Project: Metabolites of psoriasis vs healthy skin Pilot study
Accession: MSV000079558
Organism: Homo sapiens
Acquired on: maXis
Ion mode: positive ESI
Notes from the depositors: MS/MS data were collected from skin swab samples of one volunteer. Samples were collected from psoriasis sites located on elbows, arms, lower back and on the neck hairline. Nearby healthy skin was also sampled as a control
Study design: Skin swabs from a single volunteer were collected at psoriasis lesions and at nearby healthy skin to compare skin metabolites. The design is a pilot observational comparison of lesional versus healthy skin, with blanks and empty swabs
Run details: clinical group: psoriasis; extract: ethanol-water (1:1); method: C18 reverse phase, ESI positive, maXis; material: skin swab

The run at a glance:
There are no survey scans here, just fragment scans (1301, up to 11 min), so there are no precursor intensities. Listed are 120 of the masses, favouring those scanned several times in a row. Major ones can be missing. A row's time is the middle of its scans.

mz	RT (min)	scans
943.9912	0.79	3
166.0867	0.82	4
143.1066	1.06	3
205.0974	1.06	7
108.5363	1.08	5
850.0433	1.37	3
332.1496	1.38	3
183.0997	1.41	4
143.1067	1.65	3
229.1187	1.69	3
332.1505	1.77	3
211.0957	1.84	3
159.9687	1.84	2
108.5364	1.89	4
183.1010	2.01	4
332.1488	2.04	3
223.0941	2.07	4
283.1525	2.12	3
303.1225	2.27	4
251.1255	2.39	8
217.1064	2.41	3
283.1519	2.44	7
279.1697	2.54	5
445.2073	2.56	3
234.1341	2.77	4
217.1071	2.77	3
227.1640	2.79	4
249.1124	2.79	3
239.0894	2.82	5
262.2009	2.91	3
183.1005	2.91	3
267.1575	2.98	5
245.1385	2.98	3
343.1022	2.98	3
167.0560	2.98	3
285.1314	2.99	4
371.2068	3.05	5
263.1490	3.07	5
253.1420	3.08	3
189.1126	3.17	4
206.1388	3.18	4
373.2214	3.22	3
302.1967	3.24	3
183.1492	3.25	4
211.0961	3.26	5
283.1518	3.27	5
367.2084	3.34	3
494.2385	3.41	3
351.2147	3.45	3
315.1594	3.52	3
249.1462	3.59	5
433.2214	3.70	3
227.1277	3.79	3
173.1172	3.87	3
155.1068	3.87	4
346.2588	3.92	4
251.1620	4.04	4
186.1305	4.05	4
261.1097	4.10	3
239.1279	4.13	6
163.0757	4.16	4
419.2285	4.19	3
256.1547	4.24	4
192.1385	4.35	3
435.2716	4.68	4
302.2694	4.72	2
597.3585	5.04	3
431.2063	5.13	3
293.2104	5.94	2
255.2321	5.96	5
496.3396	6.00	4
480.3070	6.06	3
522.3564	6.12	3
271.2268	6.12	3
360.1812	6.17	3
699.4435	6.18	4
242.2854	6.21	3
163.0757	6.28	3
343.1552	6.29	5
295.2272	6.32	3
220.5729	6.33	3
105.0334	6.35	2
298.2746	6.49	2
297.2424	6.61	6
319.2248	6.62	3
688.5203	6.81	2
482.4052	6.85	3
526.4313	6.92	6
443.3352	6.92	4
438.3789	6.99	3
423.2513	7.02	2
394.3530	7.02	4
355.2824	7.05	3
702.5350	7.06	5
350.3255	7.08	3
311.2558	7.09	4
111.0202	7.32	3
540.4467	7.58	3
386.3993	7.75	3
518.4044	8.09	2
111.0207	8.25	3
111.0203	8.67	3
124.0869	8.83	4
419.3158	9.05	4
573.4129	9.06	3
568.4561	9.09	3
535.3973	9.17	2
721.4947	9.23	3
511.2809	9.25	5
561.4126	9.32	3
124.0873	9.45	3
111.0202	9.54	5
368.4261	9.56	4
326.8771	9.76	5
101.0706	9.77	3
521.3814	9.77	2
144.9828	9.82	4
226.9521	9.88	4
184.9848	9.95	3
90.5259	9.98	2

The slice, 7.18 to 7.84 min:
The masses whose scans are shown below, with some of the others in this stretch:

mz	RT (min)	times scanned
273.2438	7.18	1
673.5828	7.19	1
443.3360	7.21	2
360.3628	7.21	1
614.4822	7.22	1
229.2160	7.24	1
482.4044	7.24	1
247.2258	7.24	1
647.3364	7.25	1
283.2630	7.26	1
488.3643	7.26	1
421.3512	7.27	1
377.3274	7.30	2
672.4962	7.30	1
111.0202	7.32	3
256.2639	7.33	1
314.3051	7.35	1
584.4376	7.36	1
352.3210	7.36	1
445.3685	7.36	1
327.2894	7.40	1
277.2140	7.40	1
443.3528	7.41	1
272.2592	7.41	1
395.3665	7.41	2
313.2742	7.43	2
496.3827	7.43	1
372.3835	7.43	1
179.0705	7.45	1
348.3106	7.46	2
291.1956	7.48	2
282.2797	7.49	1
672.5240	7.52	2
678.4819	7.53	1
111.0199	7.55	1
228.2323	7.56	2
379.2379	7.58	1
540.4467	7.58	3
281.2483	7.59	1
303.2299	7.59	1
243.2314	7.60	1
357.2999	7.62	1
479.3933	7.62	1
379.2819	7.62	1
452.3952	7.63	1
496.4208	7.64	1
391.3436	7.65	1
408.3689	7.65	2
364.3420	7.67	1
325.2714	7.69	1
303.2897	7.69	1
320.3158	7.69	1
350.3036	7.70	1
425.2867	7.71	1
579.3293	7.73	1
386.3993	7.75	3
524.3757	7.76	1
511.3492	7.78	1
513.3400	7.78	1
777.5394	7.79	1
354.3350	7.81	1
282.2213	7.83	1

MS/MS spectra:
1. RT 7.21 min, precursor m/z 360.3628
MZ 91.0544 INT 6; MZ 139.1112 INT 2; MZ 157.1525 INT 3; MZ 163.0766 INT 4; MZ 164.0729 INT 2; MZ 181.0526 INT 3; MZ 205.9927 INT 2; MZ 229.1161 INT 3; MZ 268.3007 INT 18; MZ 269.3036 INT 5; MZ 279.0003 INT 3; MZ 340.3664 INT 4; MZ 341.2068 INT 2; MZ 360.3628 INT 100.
[M]+ of C25H46N; a weak lead is Cetalkonium, CCCCCCCCCCCCCCCC[N+](C)(C)Cc1ccccc1 or something close to it.

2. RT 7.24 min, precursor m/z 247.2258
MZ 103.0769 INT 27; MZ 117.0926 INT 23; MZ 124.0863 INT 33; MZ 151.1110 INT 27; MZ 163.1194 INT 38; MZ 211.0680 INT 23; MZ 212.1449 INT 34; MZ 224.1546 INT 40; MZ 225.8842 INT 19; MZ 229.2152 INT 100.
Ion formula probably C14H31O3+. This ion alone may not settle the call. Much of the strong signal is not assigned to this ion.

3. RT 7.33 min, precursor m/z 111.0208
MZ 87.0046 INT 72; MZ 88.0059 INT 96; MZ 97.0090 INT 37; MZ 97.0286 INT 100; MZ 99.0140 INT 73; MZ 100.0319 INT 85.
Ion formula probably C2H8O3P+. This scan alone may not settle the call. Much of the strong signal is not assigned to this ion.

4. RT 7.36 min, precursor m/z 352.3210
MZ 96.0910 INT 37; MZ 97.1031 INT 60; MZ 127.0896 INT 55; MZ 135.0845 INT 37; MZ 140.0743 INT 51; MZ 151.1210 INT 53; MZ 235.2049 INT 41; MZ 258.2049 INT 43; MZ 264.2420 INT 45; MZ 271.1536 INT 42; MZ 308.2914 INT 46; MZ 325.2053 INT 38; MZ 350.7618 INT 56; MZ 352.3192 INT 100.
Ion formula probably C22H42NO2+. Much of the strong signal is not assigned to this ion.

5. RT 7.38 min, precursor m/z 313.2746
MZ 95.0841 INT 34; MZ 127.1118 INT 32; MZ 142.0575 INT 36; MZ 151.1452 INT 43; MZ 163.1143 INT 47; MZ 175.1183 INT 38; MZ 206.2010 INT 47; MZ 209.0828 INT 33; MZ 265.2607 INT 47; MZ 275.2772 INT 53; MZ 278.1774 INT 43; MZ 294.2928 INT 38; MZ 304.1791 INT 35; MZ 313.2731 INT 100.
Ion formula probably C19H37O3+. This scan alone may not settle the call. Much of the strong signal is not assigned to this ion.

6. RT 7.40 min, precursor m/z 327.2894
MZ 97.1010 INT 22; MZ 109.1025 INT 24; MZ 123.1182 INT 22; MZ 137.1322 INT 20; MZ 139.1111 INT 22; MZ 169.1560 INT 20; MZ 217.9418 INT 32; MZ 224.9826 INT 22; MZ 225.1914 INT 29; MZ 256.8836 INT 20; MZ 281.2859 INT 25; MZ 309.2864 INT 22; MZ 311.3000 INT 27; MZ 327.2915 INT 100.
Low-mass fragments fit 137.1322 C10H17+, 97.1010 C7H13+.

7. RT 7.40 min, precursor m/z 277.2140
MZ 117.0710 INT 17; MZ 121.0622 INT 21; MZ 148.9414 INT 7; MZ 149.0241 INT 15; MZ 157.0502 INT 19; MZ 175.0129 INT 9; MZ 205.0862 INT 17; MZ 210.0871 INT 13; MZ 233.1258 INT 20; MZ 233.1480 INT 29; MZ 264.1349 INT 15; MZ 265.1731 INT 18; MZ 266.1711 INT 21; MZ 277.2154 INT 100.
Ion formula C16H30NaO2+; adduct and structure open. This ion alone may not settle the call. Much of the strong signal is not assigned to this ion.

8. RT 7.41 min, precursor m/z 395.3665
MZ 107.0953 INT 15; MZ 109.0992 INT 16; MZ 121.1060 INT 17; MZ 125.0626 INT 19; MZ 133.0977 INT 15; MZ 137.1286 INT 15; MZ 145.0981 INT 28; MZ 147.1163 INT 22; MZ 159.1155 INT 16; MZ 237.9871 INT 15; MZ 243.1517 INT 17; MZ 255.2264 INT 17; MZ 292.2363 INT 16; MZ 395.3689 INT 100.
Ion formula probably C29H47+. This scan alone may not settle the call. Much of the strong signal is not assigned to this ion.

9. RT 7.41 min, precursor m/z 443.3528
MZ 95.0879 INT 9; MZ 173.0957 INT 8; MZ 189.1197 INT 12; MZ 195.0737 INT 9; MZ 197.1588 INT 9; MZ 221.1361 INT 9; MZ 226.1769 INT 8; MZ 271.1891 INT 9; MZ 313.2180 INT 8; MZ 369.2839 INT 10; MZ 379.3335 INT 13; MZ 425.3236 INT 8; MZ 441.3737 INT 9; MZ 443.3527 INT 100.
Ion formula probably C29H47O3+.

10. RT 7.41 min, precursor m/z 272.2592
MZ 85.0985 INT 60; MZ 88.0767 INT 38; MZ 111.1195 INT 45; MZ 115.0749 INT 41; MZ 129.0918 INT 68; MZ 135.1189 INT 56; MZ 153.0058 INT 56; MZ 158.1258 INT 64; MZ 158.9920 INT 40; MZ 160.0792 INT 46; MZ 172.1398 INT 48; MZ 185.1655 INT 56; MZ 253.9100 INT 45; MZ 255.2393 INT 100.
Ion formula probably C16H34NO2+. Much of the strong signal is not assigned to this ion.

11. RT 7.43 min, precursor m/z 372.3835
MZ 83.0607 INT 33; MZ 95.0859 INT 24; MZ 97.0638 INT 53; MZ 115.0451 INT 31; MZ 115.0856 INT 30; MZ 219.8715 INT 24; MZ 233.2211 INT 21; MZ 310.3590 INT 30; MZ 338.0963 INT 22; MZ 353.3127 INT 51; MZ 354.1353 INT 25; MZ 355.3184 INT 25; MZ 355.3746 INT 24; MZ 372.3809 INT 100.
Low-mass fragments fit 95.0859 C7H11+, 83.0607 C4H7N2+.

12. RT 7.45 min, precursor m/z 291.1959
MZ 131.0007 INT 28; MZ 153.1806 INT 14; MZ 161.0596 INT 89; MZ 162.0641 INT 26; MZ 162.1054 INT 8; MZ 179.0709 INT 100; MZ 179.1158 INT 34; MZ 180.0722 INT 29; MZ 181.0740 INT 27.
Ion formula probably C18H27O3+. This ion alone may not settle the call.
Peak formulas, by exact mass:
161.0596: C10H9O2+ loss of C8H18O
179.0709: C10H11O3+ loss of C8H16

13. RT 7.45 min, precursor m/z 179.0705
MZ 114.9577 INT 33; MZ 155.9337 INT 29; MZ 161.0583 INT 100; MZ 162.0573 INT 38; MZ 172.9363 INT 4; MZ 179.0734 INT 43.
Likely formula C10H10O3 ([M+H]+, ion C10H11O3+).

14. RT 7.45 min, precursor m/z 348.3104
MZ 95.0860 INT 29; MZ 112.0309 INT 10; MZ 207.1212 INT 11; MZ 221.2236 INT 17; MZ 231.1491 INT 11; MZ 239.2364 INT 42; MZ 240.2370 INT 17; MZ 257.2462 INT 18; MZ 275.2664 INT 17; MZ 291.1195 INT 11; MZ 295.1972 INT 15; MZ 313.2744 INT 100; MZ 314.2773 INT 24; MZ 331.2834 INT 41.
A weak lead: MG 16:0, C19H38O4, [M+NH4]+.
Peak formulas, by exact mass:
95.0860: C7H11+
239.2364: C16H31O+
313.2744: C19H37O3+ loss of H2O + NH3
331.2834: C19H39O4+ loss of NH3

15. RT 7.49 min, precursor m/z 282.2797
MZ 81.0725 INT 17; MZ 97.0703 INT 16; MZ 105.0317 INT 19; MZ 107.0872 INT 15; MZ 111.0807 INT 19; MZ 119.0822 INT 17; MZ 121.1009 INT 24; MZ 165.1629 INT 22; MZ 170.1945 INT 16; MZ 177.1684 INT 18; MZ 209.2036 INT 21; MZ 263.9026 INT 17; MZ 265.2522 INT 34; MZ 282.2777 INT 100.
Ion formula C18H36NO+; adduct and structure open. Much of the strong signal is not assigned to this ion.

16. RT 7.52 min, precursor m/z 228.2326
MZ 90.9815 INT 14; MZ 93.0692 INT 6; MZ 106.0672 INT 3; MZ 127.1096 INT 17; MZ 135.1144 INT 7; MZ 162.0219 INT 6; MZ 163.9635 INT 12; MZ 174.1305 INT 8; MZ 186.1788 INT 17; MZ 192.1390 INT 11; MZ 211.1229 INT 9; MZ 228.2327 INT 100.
Ion formula probably C14H30NO+. This scan alone may not settle the call.

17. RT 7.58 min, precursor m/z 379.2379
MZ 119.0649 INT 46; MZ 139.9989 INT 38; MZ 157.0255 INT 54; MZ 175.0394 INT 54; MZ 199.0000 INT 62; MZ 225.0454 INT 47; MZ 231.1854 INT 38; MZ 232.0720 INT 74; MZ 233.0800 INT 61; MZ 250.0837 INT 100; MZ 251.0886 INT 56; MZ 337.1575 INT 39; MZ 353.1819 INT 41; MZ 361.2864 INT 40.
Ion formula C24H31N2O2+; adduct and structure open. This scan alone may not settle the call. Much of the strong signal is not assigned to this ion.

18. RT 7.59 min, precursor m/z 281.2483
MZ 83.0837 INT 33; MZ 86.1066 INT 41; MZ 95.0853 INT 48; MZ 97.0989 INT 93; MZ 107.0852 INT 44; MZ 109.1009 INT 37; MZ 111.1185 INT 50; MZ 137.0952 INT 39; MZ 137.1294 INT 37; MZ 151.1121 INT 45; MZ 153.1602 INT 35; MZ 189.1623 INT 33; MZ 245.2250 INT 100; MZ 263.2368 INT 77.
Ion formula C18H33O2+; adduct and structure open. Much of the strong signal is not assigned to this ion.

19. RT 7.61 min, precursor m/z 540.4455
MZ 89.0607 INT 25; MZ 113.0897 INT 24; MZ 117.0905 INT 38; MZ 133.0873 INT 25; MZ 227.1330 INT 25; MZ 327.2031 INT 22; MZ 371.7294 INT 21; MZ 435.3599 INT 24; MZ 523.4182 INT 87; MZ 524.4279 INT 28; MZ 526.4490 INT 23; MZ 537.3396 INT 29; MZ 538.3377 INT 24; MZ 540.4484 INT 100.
Ion formula C28H62NO8+; adduct and structure open. This scan alone may not settle the call.

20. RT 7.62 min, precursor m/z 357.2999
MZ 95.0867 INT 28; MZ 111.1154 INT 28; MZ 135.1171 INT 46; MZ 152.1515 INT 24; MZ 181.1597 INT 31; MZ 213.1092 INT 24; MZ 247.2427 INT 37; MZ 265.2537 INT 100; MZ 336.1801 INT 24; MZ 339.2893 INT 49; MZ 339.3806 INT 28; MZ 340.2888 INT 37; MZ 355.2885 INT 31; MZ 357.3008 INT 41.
Ion formula C21H41O4+; adduct and structure open. Much of the strong signal is not assigned to this ion.

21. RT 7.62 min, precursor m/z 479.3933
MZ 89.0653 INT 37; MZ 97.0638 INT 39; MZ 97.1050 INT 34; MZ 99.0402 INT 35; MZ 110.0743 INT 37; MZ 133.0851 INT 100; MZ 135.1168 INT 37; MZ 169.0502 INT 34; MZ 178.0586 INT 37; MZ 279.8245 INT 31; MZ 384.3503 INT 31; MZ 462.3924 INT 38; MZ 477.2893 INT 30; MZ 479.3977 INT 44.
Ion formula probably C26H55O7+. This scan alone may not settle the call. Much of the strong signal is not assigned to this ion.

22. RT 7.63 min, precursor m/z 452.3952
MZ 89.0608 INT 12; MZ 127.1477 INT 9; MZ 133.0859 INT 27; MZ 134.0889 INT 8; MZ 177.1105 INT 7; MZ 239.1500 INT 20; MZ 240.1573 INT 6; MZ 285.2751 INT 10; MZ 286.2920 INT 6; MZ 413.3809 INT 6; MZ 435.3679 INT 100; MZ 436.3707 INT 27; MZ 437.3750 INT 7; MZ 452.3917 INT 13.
Ion formula probably C24H54NO6+. This scan alone may not settle the call.
Peak formulas, by exact mass:
127.1477: C9H19+
435.3679: C24H51O6+ loss of NH3
452.3917: C24H54NO6+ (precursor)
Structure candidates for C24H50O6 [M+NH4]+, most likely first:
CCCCCCCCCCCCCCOCCOCCOCCOCCOCCO, p=24%
none of these, p=76%

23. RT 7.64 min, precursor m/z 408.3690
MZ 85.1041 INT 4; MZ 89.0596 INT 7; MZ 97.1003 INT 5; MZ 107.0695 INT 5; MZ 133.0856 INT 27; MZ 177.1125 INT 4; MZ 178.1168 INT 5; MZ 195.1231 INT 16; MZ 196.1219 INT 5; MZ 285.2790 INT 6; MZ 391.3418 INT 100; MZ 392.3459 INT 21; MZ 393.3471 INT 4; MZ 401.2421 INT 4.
[M+NH4]+ of C22H46O5; a weak lead is 2-[2-[2-(2-tetradecoxyethoxy)ethoxy]ethoxy]ethanol, CCCCCCCCCCCCCCOCCOCCOCCOCCO or something close to it.
Peak formulas, by exact mass:
97.1003: C7H13+
107.0695: C4H11O3+
195.1231: C8H19O5+
391.3418: C22H47O5+ loss of NH3

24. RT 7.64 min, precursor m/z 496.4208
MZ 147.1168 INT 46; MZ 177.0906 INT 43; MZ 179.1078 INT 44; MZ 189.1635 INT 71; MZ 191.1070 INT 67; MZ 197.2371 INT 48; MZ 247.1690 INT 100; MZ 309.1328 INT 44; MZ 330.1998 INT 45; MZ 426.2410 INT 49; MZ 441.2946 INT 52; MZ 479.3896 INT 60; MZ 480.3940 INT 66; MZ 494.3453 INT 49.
Ion formula probably C26H58NO7+. This scan alone may not settle the call.

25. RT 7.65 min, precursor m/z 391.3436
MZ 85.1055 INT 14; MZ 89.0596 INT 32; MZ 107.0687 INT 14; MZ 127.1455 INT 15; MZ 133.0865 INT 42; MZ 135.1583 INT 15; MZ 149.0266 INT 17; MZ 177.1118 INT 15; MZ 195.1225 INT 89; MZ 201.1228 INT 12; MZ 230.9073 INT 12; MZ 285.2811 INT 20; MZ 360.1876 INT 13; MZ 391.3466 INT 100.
Appears at about the same time as scan 23, and together they fit one molecule, C22H46O5, as [M+NH4]+ there and [M+H]+ here. Without that clue: Low-mass fragments fit 133.0865 C6H13O3+, 89.0596 C4H9O2+. Candidate ion formulas, none certain: C22H47O5+ 0.09.

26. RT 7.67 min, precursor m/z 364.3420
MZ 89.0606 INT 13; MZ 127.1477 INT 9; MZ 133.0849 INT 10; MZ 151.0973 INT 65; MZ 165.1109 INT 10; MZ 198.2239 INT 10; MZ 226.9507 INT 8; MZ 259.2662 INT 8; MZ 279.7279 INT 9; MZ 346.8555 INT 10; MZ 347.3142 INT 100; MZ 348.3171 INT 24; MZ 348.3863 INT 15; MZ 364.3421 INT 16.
Ion formula probably C20H46NO4+.
Peak formulas, by exact mass:
127.1477: C9H19+
151.0973: C6H15O4+
347.3142: C20H43O4+ loss of NH3
364.3421: C20H46NO4+ (precursor)
Structure candidates for C20H42O4 [M+NH4]+, most likely first:
2-[2-(2-tetradecoxyethoxy)ethoxy]ethanol, CCCCCCCCCCCCCCOCCOCCOCCO, p=20%
none of these, p=80%

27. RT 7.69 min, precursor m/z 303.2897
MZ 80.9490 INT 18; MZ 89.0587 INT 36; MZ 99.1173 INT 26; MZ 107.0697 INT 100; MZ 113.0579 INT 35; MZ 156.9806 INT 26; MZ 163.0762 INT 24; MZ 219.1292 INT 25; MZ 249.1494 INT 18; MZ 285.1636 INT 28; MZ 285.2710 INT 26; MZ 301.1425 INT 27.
Ion formula probably C18H39O3+. Much of the strong signal is not assigned to this ion.

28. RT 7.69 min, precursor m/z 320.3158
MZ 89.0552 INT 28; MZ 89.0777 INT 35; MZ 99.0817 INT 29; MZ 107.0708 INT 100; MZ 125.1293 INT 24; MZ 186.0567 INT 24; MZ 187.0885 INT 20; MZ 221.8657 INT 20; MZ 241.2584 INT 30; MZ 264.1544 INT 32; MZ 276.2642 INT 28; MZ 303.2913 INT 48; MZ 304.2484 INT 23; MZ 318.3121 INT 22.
Low-mass fragments fit 107.0708 C4H11O3+.

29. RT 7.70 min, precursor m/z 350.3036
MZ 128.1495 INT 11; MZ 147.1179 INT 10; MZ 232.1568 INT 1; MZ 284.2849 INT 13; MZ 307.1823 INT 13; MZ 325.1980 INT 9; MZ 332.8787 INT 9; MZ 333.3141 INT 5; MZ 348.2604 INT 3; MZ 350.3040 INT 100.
Ion formula probably C20H41NNaO2+. This ion alone may not settle the call.

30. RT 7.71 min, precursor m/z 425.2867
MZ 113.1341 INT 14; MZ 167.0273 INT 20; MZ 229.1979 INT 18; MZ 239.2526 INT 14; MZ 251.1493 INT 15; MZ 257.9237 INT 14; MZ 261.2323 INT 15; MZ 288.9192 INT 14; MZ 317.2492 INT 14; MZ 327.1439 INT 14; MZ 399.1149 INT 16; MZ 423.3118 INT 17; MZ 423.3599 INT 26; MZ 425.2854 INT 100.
Ion formula probably C22H42NaO6+. This ion alone may not settle the call. Much of the strong signal is not assigned to this ion.

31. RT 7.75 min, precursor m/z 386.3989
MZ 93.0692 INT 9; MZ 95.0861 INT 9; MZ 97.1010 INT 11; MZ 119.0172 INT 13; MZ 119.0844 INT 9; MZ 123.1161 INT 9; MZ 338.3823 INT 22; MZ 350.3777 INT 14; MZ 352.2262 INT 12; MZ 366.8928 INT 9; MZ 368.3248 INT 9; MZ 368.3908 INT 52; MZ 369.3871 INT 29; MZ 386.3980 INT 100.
Ion formula C24H52NO2+; adduct and structure open. This scan alone may not settle the call.

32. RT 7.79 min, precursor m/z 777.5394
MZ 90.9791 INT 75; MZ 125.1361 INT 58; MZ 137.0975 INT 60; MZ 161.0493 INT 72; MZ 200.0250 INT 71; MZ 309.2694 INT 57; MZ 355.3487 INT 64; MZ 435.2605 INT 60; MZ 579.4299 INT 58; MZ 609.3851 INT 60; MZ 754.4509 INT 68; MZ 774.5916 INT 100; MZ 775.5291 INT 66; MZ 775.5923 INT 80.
Ion formula probably C40H78N2O10P+.

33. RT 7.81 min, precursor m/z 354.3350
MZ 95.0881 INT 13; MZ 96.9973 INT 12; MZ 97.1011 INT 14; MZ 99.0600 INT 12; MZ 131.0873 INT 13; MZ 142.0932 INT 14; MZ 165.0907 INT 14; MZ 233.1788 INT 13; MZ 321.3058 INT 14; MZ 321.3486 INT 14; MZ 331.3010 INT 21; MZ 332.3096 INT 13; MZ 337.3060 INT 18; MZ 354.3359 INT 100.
Low-mass fragments fit 97.1011 C7H13+.

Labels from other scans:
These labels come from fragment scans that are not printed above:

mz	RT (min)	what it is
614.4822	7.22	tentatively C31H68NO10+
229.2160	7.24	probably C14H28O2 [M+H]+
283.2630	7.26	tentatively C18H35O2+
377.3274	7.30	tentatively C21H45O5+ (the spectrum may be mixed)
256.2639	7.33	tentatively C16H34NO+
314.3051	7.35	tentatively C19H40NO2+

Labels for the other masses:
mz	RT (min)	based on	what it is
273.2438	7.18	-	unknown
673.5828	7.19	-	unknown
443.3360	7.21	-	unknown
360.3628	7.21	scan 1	tentatively Cetalkonium or an isomer, C25H46N [M]+, usually a lab contaminant
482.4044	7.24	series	probably an ethoxylated polymer, in a series with steps of C2H4O
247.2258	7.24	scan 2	tentatively C14H31O3+ (the spectrum may be mixed)
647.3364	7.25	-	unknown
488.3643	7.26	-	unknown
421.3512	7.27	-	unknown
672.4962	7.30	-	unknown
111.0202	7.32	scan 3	tentatively C2H8O3P+ (the spectrum may be mixed)
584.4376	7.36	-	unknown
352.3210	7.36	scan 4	tentatively C22H42NO2+ (the spectrum may be mixed)
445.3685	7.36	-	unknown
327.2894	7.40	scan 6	unknown
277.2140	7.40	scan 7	probably C16H30NaO2+ (the spectrum may be mixed)
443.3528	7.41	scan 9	tentatively C29H47O3+
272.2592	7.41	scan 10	tentatively C16H34NO2+ (the spectrum may be mixed)
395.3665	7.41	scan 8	tentatively C29H47+ (the spectrum may be mixed)
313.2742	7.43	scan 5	tentatively C19H37O3+ (the spectrum may be mixed)
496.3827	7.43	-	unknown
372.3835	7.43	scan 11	unknown
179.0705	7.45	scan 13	probably C10H10O3 [M+H]+
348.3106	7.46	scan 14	tentatively MG 16:0, C19H38O4 [M+NH4]+
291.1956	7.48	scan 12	tentatively C18H27O3+
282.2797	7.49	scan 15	probably C18H36NO+ (the spectrum may be mixed)
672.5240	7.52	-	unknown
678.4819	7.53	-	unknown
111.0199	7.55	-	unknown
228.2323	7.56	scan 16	tentatively C14H30NO+
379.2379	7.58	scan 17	probably C24H31N2O2+ (the spectrum may be mixed)
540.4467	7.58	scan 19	probably C28H62NO8+, in a PEG-type series, so probably a contaminant
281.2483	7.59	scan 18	probably C18H33O2+ (the spectrum may be mixed)
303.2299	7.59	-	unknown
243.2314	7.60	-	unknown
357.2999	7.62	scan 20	probably C21H41O4+ (the spectrum may be mixed)
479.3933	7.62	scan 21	tentatively C26H55O7+ (the spectrum may be mixed)
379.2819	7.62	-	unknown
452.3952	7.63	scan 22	tentatively C24H54NO6+, in a PEG-type series, so probably a contaminant
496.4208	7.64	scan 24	tentatively C26H58NO7+, in a PEG-type series, so probably a contaminant
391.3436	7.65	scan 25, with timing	probably [M+H]+ of the molecule that gives 408.3689 (C22H46O5), usually a lab contaminant
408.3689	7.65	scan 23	tentatively 2-[2-[2-(2-tetradecoxyethoxy)ethoxy]ethoxy]ethanol or an isomer, C22H46O5 [M+NH4]+, usually a lab contaminant
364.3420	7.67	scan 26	tentatively C20H46NO4+, in a PEG-type series, so probably a contaminant
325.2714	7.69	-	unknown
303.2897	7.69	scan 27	tentatively C18H39O3+ (the spectrum may be mixed)
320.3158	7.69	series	probably an ethoxylated polymer, in a series with steps of C2H4O
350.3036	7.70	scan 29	tentatively C20H41NNaO2+
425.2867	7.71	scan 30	tentatively C22H42NaO6+ (the spectrum may be mixed)
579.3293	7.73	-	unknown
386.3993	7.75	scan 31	probably C24H52NO2+
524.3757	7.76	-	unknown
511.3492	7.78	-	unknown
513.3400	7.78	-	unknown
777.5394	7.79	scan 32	tentatively C40H78N2O10P+
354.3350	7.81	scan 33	unknown
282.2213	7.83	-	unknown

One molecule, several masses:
- At 7.65 min, 2 masses probably come from one molecule, tentatively 2-[2-[2-(2-tetradecoxyethoxy)ethoxy]ethoxy]ethanol or an isomer (C22H46O5), usually a lab contaminant: 408.3689 [M+NH4]+ and 391.3436 [M+H]+.